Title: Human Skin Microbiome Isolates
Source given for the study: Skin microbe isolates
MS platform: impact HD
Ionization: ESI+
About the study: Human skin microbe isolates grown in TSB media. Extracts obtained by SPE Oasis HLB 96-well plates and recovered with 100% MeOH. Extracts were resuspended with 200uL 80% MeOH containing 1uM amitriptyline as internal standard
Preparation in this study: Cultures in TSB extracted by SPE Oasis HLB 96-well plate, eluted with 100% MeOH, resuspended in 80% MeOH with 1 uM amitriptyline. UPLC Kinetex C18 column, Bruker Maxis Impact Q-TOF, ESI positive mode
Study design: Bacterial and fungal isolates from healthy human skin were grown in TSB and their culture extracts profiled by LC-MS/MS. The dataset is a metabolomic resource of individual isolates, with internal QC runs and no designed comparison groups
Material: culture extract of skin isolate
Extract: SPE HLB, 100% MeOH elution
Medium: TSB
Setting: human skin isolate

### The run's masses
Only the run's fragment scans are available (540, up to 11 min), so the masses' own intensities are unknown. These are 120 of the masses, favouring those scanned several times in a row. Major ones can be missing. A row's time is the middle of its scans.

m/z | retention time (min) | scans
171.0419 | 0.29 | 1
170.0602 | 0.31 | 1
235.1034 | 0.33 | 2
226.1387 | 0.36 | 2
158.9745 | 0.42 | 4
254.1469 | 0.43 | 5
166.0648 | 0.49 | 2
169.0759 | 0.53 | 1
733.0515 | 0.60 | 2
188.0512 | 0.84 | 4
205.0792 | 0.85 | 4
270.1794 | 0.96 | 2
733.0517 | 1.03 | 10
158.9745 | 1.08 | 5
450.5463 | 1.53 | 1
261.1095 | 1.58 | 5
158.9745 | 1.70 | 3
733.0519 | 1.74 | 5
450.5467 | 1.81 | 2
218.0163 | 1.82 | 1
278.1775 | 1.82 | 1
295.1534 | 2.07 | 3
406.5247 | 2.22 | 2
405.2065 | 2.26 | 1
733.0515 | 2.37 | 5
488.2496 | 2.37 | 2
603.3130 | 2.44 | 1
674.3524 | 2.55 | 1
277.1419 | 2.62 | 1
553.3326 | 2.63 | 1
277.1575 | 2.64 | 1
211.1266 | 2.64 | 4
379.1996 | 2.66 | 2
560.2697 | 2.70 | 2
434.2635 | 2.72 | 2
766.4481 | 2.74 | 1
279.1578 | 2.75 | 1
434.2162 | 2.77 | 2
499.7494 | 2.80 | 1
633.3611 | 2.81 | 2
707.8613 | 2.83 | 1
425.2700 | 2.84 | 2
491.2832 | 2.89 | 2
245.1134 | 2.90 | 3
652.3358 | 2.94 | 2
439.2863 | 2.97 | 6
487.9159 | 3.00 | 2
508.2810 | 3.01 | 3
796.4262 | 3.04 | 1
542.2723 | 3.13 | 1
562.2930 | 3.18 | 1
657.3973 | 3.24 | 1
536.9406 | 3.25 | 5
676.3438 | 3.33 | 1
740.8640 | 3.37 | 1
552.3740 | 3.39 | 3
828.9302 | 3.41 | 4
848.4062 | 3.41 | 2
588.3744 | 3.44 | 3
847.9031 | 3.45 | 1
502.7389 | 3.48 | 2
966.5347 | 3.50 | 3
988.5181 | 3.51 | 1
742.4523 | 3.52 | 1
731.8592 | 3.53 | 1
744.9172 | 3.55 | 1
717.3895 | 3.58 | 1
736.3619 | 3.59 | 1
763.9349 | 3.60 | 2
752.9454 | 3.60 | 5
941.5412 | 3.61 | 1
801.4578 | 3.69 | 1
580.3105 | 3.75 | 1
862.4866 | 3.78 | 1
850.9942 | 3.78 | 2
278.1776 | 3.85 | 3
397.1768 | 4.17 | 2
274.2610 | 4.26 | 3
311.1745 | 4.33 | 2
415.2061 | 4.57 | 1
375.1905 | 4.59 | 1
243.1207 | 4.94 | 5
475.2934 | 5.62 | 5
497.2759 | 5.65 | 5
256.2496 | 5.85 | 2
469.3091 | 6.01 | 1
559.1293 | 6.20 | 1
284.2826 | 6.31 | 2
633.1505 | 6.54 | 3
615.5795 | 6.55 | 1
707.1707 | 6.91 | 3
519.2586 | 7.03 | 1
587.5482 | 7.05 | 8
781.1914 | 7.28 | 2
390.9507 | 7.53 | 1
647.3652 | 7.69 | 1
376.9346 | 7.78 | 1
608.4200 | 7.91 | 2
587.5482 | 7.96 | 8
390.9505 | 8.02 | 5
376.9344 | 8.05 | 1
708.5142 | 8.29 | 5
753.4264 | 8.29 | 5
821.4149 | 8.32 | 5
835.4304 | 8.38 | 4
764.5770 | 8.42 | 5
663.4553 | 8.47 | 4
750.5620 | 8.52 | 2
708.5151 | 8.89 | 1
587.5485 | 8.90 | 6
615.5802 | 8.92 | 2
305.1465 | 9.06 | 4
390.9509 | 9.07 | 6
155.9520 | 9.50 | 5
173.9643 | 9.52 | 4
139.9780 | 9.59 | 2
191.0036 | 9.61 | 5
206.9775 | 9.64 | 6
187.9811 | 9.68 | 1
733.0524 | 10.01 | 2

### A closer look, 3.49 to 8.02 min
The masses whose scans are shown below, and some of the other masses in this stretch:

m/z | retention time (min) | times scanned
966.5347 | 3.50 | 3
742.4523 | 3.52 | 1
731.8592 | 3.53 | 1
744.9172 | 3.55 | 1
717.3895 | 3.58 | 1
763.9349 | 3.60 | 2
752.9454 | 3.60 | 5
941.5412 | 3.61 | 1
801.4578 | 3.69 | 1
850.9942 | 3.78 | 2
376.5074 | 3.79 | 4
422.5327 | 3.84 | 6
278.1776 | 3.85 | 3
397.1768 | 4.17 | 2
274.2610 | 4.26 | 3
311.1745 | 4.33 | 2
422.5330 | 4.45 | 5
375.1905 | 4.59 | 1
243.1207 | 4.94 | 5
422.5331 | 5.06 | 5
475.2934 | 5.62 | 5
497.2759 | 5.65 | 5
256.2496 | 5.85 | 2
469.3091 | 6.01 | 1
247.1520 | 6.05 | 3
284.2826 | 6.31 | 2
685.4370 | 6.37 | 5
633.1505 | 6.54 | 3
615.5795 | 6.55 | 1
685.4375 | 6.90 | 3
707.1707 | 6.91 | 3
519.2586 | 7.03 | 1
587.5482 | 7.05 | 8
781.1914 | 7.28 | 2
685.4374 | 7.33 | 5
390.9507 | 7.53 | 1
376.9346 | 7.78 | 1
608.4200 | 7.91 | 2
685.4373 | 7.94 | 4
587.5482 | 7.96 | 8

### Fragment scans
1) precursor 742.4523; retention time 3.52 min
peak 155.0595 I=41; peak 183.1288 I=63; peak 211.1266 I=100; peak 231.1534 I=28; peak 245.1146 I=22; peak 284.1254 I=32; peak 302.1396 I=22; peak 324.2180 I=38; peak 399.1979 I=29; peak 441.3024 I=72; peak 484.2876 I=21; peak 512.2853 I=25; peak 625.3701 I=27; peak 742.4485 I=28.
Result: Tentative composition C38H60N7O8+. This spectrum alone may not be enough to confirm it.
Chance of each structure for C38H59N7O8 [M+H]+:
- CCC(C)C(NC(=O)C(NC(=O)C1CCCN1C(=O)C(Cc1ccccc1)NC(=O)C1CCCN1C(=O)CN)C(C)CC)C(=O)NC(C(=O)O)C(C)C (0.11)
- CCC(C)C(NC(=O)C1CCCN1C(=O)C(Cc1ccccc1)NC(=O)C1CCCN1C(=O)CN)C(=O)NC(CC(C)C)C(=O)NC(C(=O)O)C(C)C (0.06)
- none of these (0.83)
Peak assignments:
- 155.0595 = C10H7N2+
- 245.1146 = C11H13N6O+
- 284.1254 = C13H14N7O+
- 399.1979 = C16H27N6O6+
- 484.2876 = C21H38N7O6+
- 512.2853 = C27H38N5O5+
- 625.3701 = C33H49N6O6+
- 742.4485 = precursor

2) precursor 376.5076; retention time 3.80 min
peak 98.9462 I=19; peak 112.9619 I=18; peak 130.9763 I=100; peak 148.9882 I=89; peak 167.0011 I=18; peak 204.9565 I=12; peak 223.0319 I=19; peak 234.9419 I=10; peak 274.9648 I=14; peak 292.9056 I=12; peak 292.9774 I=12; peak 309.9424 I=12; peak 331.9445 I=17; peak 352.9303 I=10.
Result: Likely inorganic or metal-containing ion. This scan alone may not settle the call.

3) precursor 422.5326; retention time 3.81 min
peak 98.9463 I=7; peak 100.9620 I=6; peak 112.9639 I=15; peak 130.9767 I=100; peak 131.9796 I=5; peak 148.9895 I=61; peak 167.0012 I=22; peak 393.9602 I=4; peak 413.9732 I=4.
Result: Likely inorganic or metal-containing ion.

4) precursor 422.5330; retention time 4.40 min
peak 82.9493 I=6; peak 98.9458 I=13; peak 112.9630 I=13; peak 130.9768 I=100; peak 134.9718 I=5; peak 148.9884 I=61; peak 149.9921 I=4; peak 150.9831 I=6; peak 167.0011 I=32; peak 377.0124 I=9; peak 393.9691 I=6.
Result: Likely inorganic or metal-containing ion.

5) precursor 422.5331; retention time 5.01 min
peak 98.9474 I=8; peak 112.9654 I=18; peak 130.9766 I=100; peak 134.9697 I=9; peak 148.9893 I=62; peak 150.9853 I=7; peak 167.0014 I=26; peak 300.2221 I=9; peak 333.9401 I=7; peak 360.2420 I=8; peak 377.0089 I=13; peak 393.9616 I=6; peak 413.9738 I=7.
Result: Likely inorganic or metal-containing ion.

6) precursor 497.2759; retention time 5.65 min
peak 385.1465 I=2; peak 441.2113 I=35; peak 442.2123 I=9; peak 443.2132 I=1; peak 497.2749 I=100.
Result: Tentative composition C26H34N8NaO+. This scan alone may not settle the call.
Peak assignments:
- 441.2113 = C22H26N8NaO+ (loss of C4H8)
- 497.2749 = precursor

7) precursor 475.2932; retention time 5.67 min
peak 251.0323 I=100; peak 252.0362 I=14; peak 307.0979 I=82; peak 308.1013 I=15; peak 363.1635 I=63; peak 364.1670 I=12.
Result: Tentative composition C26H35N8O+. Another ion of the same compound would help confirm this. Much of the strong signal is not assigned to this ion.

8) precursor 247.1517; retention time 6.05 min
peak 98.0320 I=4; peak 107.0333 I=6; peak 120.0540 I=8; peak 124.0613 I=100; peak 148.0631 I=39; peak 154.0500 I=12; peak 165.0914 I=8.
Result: No annotation.

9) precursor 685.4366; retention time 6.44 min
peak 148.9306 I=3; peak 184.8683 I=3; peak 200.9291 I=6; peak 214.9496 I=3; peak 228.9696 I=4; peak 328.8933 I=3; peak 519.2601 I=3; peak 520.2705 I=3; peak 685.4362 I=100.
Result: Tentative composition C42H63NaO4P+. This scan alone may not settle the call.

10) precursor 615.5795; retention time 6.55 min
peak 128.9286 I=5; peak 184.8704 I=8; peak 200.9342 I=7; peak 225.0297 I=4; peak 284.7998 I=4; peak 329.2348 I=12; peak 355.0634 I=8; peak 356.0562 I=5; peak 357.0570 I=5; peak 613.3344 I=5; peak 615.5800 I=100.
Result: Likely inorganic or metal-containing ion. This scan alone may not settle the call.

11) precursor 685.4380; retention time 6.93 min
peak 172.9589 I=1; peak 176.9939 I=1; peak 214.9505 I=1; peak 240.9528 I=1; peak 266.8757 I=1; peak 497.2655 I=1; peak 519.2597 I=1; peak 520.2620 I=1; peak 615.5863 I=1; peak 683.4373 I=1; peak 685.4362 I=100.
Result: Composition C42H63NaO4P+; not identified further. Another ion of the same compound would help confirm this.

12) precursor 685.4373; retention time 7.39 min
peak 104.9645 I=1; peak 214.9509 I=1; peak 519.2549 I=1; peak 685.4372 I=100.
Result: Composition C42H63NaO4P+; not identified further. Another ion of the same compound would help confirm this.

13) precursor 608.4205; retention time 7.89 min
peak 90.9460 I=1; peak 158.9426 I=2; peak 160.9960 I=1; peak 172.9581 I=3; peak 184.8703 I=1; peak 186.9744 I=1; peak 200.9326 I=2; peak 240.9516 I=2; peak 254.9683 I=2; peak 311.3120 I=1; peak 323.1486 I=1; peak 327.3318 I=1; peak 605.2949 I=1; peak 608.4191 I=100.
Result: Tentative composition C31H64NO6P2+. This scan alone may not settle the call.

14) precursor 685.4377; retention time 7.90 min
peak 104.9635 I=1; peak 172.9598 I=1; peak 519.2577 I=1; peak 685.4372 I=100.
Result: Composition C42H63NaO4P+; not identified further. Another ion of the same compound would help confirm this.

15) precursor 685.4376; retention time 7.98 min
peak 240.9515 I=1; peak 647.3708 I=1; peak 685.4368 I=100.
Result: Composition C42H63NaO4P+; not identified further. Another ion of the same compound would help confirm this.

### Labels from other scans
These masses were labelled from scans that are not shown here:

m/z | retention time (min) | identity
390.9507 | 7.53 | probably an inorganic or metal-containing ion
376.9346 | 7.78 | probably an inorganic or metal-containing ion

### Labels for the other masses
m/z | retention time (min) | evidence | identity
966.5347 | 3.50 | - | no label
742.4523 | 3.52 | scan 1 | tentatively C38H60N7O8+
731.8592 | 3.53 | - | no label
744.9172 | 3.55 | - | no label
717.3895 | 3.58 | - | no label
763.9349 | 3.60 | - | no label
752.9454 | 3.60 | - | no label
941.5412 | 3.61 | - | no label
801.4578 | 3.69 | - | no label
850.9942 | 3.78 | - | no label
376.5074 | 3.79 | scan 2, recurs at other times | probably an inorganic or metal-containing ion (perhaps background, or a peak's tail)
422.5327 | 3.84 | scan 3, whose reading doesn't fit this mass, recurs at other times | no label (perhaps background, or a peak's tail)
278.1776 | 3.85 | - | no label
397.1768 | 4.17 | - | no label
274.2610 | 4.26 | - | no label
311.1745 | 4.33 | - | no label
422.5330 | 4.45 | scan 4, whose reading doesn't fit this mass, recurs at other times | no label (perhaps background, or a peak's tail)
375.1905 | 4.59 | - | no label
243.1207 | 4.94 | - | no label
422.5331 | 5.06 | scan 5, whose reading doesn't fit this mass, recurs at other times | no label (perhaps background, or a peak's tail)
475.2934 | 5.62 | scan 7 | tentatively C26H35N8O+ (the spectrum may be mixed)
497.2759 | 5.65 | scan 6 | tentatively C26H34N8NaO+
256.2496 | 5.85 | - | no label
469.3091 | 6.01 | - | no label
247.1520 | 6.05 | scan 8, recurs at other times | no label (perhaps background, or a peak's tail)
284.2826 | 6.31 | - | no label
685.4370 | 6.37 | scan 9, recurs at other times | tentatively C42H63NaO4P+ (perhaps background, or a peak's tail)
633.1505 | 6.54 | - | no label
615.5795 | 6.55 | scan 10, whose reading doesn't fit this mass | no label
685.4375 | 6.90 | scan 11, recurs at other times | probably C42H63NaO4P+ (perhaps background, or a peak's tail)
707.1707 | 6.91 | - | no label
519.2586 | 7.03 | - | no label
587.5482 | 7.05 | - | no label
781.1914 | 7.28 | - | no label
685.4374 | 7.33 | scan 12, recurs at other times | probably C42H63NaO4P+ (perhaps background, or a peak's tail)
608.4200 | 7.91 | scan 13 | tentatively C31H64NO6P2+
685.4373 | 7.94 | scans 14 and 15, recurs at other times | probably C42H63NaO4P+ (perhaps background, or a peak's tail)
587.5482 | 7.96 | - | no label